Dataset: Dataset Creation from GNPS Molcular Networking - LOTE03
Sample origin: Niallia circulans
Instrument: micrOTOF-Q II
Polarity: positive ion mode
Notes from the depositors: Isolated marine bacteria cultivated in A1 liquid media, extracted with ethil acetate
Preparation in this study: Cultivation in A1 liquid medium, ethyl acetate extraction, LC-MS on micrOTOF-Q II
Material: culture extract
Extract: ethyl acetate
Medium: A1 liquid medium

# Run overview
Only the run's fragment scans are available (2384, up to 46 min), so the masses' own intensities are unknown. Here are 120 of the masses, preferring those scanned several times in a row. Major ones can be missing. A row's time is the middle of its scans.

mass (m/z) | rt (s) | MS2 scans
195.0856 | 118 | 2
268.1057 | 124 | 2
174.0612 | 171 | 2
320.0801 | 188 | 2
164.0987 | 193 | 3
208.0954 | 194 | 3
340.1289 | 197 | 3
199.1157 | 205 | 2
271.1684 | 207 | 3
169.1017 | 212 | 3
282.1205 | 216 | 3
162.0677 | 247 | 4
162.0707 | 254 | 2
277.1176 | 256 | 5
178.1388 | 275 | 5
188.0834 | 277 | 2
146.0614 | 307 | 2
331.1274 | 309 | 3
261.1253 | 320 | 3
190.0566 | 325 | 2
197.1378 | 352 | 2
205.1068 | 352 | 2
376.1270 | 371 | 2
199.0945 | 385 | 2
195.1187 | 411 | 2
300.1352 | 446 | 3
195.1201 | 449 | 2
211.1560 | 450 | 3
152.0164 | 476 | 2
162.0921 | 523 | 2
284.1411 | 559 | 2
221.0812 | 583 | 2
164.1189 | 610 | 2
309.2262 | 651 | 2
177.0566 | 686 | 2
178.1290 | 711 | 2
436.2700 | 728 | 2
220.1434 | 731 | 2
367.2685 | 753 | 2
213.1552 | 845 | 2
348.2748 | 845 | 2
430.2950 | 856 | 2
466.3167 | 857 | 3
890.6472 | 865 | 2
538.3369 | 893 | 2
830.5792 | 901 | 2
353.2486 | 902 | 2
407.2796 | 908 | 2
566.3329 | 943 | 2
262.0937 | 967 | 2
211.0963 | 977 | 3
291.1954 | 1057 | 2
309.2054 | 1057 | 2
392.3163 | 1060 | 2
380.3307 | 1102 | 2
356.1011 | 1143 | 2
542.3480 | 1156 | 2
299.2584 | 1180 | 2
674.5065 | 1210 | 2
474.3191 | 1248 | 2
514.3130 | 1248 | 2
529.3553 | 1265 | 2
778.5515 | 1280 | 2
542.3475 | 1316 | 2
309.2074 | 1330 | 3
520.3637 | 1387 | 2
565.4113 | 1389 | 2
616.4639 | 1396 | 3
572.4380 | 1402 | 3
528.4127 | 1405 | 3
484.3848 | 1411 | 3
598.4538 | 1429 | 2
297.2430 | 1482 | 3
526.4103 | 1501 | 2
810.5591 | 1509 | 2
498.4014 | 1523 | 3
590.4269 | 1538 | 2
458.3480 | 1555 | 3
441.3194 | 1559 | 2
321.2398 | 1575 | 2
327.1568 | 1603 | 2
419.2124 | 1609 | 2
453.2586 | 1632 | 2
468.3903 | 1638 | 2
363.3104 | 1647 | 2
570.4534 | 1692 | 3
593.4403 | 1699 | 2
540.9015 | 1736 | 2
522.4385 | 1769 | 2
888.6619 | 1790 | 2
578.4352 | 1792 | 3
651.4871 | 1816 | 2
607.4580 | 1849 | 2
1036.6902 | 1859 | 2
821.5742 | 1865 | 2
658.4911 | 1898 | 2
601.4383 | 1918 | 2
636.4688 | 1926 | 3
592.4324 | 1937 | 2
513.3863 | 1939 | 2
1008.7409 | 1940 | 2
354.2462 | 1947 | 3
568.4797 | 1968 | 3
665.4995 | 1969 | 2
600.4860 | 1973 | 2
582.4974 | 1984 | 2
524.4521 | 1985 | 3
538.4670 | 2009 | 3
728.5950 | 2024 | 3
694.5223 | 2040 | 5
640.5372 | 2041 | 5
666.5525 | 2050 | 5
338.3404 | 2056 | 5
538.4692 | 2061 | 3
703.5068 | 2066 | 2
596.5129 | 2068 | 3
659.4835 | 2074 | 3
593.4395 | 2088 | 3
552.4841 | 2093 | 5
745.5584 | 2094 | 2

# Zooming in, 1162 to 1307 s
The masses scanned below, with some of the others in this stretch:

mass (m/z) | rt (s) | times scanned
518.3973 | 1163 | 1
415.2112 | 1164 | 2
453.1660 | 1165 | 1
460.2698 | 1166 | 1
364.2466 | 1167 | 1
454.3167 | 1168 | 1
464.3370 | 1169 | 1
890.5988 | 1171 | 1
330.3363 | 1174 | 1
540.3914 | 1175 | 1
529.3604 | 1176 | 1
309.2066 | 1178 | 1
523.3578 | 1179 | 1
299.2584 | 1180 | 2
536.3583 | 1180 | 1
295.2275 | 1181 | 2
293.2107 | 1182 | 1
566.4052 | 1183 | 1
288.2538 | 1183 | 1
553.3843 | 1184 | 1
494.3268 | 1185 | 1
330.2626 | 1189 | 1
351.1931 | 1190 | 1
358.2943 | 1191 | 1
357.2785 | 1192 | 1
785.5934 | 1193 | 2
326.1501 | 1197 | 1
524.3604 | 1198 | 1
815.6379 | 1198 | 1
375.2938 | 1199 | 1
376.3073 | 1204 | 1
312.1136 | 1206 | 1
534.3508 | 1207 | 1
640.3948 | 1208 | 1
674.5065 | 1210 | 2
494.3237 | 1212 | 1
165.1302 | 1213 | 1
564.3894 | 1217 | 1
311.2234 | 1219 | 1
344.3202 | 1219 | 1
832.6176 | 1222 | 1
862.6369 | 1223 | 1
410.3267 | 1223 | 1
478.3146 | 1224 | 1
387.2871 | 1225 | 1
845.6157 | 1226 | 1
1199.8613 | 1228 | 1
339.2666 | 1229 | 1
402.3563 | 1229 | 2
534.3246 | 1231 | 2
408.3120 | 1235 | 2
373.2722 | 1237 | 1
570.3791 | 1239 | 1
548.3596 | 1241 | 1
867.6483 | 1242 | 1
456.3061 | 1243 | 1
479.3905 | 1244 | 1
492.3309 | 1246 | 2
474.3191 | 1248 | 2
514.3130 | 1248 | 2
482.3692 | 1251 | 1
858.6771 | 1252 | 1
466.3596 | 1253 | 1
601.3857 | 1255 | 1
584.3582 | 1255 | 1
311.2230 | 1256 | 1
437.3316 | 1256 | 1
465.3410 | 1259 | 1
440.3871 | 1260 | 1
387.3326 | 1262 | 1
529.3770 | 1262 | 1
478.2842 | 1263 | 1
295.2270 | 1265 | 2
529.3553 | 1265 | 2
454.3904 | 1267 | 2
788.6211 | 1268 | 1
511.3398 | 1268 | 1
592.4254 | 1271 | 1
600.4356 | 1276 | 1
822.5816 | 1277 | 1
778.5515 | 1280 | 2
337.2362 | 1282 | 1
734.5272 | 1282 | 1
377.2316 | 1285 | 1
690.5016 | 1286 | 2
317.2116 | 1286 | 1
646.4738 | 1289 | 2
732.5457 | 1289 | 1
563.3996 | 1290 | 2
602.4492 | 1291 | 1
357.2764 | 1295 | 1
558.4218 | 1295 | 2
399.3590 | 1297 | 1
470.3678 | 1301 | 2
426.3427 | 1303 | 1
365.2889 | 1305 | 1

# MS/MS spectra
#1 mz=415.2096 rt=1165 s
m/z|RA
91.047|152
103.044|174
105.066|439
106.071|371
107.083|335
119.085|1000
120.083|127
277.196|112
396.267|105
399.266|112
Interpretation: Best ion formula, uncertain: C22H32NaO6+.

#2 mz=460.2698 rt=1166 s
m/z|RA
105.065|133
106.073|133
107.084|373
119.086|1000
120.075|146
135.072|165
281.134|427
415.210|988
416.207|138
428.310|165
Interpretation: Low-mass fragments fit 119.086 C9H11+, 105.065 C3H9N2O2+.

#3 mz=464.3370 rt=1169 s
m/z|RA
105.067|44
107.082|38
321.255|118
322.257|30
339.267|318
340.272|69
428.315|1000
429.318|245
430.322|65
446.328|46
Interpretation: [M+H]+ of C27H45NO5; probably CC(CCC(=O)NCCC(=O)O)C1CCC2C3CCC4CC(O)CCC4(C)C3CC(O)C12C or a near isomer. Likely class: Steroids and steroid derivatives.
Fragment ions: 446.328: C27H44NO4+ (loss of H2O) | 428.315: C27H42NO3+ (loss of 2 H2O) | 339.267: C24H35O+

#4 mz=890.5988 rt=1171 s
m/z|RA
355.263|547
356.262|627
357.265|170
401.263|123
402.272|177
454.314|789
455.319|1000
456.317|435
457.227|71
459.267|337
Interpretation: C50H84NO12+; most likely C25H40O6 as [2M+NH4]+. No structure assigned. This ion alone may not settle the call.
Fragment ions: 459.267: C34H35O+ | 457.227: C19H37O12+ | 456.317: C21H46NO9+ | 355.263: C24H35O2+

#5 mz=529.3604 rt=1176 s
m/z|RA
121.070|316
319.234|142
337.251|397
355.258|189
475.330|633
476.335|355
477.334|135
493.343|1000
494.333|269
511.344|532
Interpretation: Mass differences fit 3 H2O to 475.330.

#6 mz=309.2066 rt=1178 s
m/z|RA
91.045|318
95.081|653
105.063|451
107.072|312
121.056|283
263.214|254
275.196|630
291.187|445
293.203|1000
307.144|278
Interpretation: Unassigned.

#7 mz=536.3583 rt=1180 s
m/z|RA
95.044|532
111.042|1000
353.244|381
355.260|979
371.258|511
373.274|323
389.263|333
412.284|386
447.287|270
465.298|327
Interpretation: C30H50NO7+; most likely C30H46O7 as [M+NH4]+. No structure assigned.

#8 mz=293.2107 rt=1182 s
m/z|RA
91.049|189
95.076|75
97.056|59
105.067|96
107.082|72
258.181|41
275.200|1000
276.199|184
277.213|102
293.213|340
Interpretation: C18H29O3+; most likely C18H28O3 as [M+H]+. No structure assigned.
Fragment ions: 293.213: precursor | 275.200: C18H27O2+ (loss of H2O)

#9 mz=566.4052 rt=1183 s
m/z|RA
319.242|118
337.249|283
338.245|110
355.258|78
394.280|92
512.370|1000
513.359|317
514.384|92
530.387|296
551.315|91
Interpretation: Best ion formula, uncertain: C32H56NO7+.
Fragment ions: 530.387: C32H52NO5+ (loss of 2 H2O) | 513.359: C32H49O5+ (loss of 2 H2O + NH3) | 512.370: C29H52O7+• | 394.280: C19H40NO7+ | 338.245: C20H34O4+•

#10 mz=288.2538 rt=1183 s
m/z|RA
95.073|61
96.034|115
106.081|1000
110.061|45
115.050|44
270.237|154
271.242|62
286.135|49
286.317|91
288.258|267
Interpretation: Best ion formula, uncertain: C16H34NO3+. Some main peaks are unassigned, so the spectrum may be mixed.

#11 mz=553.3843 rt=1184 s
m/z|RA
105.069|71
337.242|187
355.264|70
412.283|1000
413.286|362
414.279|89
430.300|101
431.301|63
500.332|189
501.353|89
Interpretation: Best ion formula, uncertain: C30H53N2O7+. This ion alone may not settle the call.
Fragment ions: 501.353: C26H49N2O7+ (loss of C4H4) | 431.301: C23H43O7+ | 412.283: C23H40O6+•

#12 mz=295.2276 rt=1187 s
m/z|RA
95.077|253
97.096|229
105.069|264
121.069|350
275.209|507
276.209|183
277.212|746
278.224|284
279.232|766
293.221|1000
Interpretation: Best ion formula, uncertain: C18H31O3+. Some main peaks are unassigned, so the spectrum may be mixed.

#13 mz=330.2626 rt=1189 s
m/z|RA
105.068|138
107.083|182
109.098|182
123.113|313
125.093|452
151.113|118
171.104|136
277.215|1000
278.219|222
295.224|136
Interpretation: C18H36NO4+; most likely C18H32O4 as [M+NH4]+. No structure assigned. Some main peaks are unassigned, so the spectrum may be mixed.

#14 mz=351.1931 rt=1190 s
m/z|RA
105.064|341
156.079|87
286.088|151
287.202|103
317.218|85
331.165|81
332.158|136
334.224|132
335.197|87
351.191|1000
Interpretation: Appears at about the same time as scan 13, and together they fit one molecule, C18H32O4, as [M+NH4]+ there and [M+K]+ here. That would make the ion C18H32KO4+.

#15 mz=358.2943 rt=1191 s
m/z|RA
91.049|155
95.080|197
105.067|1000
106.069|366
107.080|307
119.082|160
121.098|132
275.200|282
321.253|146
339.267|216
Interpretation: No confident match or formula.

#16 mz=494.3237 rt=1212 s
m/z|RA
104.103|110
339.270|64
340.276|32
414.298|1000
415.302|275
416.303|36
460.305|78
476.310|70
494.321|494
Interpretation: Formula candidates: C26H44N3O6+ 0.39.

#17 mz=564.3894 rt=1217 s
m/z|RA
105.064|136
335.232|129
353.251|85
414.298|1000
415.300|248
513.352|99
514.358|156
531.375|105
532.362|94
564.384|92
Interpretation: Best ion formula, uncertain: C32H54NO7+.
Fragment ions: 564.384: precursor | 532.362: C31H50NO6+ (loss of CH4O)

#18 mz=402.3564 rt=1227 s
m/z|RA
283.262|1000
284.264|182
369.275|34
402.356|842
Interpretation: Tentatively 2-hexadecanoyloxyethyl-bis(2-hydroxyethyl)-methylazanium, CCCCCCCCCCCCCCCC(=O)OCC[N+](C)(CCO)CCO or a related isomer (C23H48NO4, [M]+). This scan alone may not settle the call.
Fragment ions: 402.356: precursor | 283.262: C18H35O2+

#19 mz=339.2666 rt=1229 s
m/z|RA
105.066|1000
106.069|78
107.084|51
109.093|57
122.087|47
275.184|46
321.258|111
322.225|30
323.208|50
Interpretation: Formula candidates: C19H35N2O3+ 0.32.

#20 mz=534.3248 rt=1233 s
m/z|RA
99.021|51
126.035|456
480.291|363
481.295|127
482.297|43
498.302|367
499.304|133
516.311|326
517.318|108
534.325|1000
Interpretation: Best ion formula, uncertain: C30H48NO5S+.
Chance of each structure for C30H47NO5S [M+H]+: Cc1ncsc1CCOC(=O)CCC(C)C1CCC2C3C(O)CC4CC(O)CCC4(C)C3CC(O)C12C (in silico): 15% | other: 85%
Fragment ions: 534.325: precursor | 516.311: C30H46NO4S+ (loss of H2O) | 498.302: C30H44NO3S+ (loss of 2 H2O)

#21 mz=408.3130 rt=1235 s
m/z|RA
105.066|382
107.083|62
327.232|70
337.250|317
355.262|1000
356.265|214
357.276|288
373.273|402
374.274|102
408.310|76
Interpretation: Tentatively 7alpha-hydroxy-3-oxo-5beta-cholan-24-oate, CC(CCC(=O)O)C1CCC2C3C(O)CC4CC(=O)CCC4(C)C3CCC12C or a related isomer (C24H38O4, [M+NH4]+). This scan alone may not settle the call.
Fragment ions: 408.310: precursor | 373.273: C24H37O3+ (loss of H2O + NH3) | 355.262: C24H35O2+ (loss of 2 H2O + NH3) | 327.232: C22H31O2+

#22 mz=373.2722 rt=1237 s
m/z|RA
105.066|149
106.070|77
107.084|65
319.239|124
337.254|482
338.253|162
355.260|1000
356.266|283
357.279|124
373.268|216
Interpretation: Appears at about the same time as scan 21, and the two masses fit one molecule, C24H38O4, as [M+NH4]+ there and [M+H-H2O]+ here. That would make the ion C24H37O3+.

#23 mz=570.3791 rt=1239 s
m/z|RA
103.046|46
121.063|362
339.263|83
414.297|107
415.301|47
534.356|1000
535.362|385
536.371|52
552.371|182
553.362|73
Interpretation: Mass differences fit H2O to 552.371, 2 H2O to 534.356.

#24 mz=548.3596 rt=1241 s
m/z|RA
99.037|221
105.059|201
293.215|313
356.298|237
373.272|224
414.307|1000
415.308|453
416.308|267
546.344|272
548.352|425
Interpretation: Unassigned.

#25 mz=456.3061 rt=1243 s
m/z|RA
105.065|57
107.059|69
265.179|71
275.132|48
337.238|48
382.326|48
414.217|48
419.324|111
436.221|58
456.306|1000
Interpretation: Best ion formula, uncertain: C26H43NNaO4+. This ion alone may not settle the call.

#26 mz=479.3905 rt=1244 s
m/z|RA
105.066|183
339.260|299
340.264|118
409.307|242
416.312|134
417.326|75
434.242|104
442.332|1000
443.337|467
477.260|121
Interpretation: Low-mass fragments fit 105.066 C3H9N2O2+.

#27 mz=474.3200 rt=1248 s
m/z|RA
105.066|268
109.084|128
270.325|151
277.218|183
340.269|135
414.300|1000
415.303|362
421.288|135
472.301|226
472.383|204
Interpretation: Best ion formula, uncertain: C26H45NNaO5+.

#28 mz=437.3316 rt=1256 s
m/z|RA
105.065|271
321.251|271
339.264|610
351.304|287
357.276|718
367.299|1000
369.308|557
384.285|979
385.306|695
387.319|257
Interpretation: Low-mass fragments fit 105.065 C3H9N2O2+.

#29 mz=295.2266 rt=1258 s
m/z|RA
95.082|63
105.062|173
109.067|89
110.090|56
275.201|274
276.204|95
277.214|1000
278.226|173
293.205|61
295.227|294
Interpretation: Best ion formula, uncertain: C18H31O3+.

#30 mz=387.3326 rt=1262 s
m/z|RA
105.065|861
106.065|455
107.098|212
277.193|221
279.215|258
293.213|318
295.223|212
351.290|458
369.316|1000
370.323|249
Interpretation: Low-mass fragments fit 106.065 C7H8N+, 105.065 C3H9N2O2+.

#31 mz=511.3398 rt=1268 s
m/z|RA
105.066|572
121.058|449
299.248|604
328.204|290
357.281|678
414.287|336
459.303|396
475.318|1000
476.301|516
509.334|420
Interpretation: Mass differences fit H2O + NH3 to 476.301, 2 H2O to 475.318. Low-mass fragments fit 105.066 C3H9N2O2+.

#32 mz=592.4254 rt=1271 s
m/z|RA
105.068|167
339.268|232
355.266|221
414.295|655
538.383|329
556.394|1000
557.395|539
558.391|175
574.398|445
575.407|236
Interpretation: Best ion formula, uncertain: C34H58NO7+. This scan alone may not settle the call.

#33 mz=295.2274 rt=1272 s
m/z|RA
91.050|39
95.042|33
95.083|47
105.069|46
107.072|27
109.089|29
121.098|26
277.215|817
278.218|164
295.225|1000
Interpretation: Formula candidates: C18H31O3+ 0.86. The first would be C18H30O3 as [M+H]+. Under C18H31O3+: assigned ions: 277.215 C18H29O2+, 105.069 C8H9+. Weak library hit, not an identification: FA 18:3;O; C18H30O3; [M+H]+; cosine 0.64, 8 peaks.

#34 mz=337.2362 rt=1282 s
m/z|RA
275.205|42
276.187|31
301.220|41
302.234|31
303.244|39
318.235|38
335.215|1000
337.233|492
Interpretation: Best ion formula, uncertain: C20H33O4+. Some main peaks are unassigned, so the spectrum may be mixed.

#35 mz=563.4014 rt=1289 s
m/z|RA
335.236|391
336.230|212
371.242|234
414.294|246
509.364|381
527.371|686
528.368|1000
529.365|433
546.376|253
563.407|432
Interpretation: Mass differences fit NH3 to 546.376.

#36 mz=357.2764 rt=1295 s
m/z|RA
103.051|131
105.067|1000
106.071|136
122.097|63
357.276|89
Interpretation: Low-mass fragments fit 122.097 C8H12N+. Formula candidates: C19H37N2O4+ 0.15.

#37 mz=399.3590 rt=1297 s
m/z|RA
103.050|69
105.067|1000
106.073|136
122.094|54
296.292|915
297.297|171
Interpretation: Composition C23H47N2O3+; not identified further. This scan alone may not settle the call. Some main peaks are unassigned, so the spectrum may be mixed.

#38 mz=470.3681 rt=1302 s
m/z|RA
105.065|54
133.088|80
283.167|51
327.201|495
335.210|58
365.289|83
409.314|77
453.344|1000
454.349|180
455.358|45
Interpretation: Mass differences fit NH3 to 453.344. Low-mass fragments fit 105.065 C3H9N2O2+. Formula candidates: C27H52NO3S+ 0.21.

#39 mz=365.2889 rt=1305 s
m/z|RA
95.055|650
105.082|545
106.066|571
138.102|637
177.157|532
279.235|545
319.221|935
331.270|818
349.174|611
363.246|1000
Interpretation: Low-mass fragments fit 138.102 C7H12N3+, 106.066 C7H8N+.

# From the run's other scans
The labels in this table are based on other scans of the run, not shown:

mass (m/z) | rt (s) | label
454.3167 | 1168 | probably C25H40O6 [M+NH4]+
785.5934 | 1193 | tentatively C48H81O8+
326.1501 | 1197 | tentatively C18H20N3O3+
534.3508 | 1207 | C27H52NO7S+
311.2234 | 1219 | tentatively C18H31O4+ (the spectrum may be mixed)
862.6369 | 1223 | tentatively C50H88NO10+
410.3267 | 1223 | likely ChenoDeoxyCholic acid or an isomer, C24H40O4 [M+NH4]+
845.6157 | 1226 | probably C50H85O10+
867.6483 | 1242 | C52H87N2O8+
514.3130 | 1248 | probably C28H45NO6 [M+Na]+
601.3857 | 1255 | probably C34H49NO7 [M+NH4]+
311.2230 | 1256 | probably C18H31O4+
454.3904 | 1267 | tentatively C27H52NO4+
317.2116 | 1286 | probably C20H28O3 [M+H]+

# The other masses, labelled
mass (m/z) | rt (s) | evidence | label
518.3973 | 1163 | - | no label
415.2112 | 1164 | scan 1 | tentatively C22H32NaO6+
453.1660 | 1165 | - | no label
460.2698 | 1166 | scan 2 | no label
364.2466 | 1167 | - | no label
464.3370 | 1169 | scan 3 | likely CC(CCC(=O)NCCC(=O)O)C1CCC2C3CCC4CC(O)CCC4(C)C3CC(O)C12C or an isomer, C27H45NO5 [M+H]+
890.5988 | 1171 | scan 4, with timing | probably [2M+NH4]+ of the molecule that gives 454.3167 (C25H40O6)
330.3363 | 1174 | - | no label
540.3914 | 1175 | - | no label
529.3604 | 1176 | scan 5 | no label
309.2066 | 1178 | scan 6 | no label
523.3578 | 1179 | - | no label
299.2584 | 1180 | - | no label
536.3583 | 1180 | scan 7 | probably C30H46O7 [M+NH4]+
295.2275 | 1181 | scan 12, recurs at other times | tentatively C18H31O3+ (the spectrum may be mixed) (perhaps background, or a peak's tail)
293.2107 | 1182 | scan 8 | probably C18H28O3 [M+H]+
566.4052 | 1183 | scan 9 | tentatively C32H56NO7+
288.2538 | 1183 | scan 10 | tentatively C16H34NO3+ (the spectrum may be mixed)
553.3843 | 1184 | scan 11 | tentatively C30H53N2O7+
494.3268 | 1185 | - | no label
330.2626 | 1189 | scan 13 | probably C18H32O4 [M+NH4]+ (the spectrum may be mixed)
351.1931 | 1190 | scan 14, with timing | probably [M+K]+ of the molecule that gives 330.2626 (C18H32O4)
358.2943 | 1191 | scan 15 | no label
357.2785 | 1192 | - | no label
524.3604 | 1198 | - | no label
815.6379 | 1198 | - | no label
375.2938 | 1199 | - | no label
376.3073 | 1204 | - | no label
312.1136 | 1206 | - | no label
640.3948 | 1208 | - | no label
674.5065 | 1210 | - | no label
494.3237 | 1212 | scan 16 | no label
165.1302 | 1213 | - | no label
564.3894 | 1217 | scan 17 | tentatively C32H54NO7+
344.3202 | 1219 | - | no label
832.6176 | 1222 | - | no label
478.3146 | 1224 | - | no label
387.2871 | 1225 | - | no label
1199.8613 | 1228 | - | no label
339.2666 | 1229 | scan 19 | no label
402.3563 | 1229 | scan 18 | tentatively 2-hexadecanoyloxyethyl-bis(2-hydroxyethyl)-methylazanium or an isomer, C23H48NO4 [M]+, usually a lab contaminant
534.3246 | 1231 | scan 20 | tentatively C30H48NO5S+
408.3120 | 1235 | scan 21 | tentatively 7alpha-hydroxy-3-oxo-5beta-cholan-24-oate or an isomer, C24H38O4 [M+NH4]+
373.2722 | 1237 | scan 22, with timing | probably [M+H-H2O]+ of the molecule that gives 408.3120 (tentatively 7alpha-hydroxy-3-oxo-5beta-cholan-24-oate or an isomer)
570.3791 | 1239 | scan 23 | no label
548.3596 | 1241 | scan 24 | no label
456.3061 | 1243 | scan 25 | tentatively C26H43NNaO4+
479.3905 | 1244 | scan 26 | no label
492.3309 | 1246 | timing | probably [M+H]+ of the molecule that gives 514.3130 (C28H45NO6)
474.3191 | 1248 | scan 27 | tentatively C26H45NNaO5+
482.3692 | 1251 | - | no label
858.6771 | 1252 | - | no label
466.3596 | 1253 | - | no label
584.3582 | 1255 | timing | probably [M+H]+ of the molecule that gives 601.3857 (C34H49NO7)
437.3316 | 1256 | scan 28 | no label
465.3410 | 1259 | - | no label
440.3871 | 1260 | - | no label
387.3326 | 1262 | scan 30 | no label
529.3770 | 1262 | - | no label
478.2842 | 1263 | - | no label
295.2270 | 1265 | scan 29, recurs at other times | tentatively C18H31O3+ (perhaps background, or a peak's tail)
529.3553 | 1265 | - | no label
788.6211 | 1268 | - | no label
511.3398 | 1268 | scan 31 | no label
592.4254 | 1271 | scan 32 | tentatively C34H58NO7+
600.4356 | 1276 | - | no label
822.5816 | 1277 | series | likely a PEG-type polymer or detergent, in a series 44.026 Da apart in neutral mass
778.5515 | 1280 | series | likely a PEG-type polymer or detergent, in a series 44.026 Da apart in neutral mass
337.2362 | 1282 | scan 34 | tentatively C20H33O4+ (the spectrum may be mixed)
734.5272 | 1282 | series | likely a PEG-type polymer or detergent, in a series 44.026 Da apart in neutral mass
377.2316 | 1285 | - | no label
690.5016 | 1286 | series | likely a PEG-type polymer or detergent, in a series 44.026 Da apart in neutral mass
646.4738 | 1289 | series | likely a PEG-type polymer or detergent, in a series 44.026 Da apart in neutral mass
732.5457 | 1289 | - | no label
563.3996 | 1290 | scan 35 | no label
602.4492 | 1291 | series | likely a PEG-type polymer or detergent, in a series 44.026 Da apart in neutral mass
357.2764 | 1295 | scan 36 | no label
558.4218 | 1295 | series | likely a PEG-type polymer or detergent, in a series 44.026 Da apart in neutral mass
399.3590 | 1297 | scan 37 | probably C23H47N2O3+ (the spectrum may be mixed)
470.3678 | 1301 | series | likely a PEG-type polymer or detergent, in a series 44.026 Da apart in neutral mass
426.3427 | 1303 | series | likely a PEG-type polymer or detergent, in a series 44.026 Da apart in neutral mass
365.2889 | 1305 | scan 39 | no label

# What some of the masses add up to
- At 1168 s, 2 masses probably come from one molecule, C25H40O6: 454.3167 [M+NH4]+ and 890.5988 [2M+NH4]+.
- At 1189 s, 2 masses probably come from one molecule, C18H32O4: 330.2626 [M+NH4]+ and 351.1931 [M+K]+.
- At 1235 s, 2 masses probably come from one molecule, tentatively 7alpha-hydroxy-3-oxo-5beta-cholan-24-oate or an isomer (C24H38O4): 408.3120 [M+NH4]+ and 373.2722 [M+H-H2O]+.
- At 1248 s, 2 masses probably come from one molecule, C28H45NO6: 514.3130 [M+Na]+ and 492.3309 [M+H]+.
- At 1255 s, 2 masses probably come from one molecule, C34H49NO7: 601.3857 [M+NH4]+ and 584.3582 [M+H]+.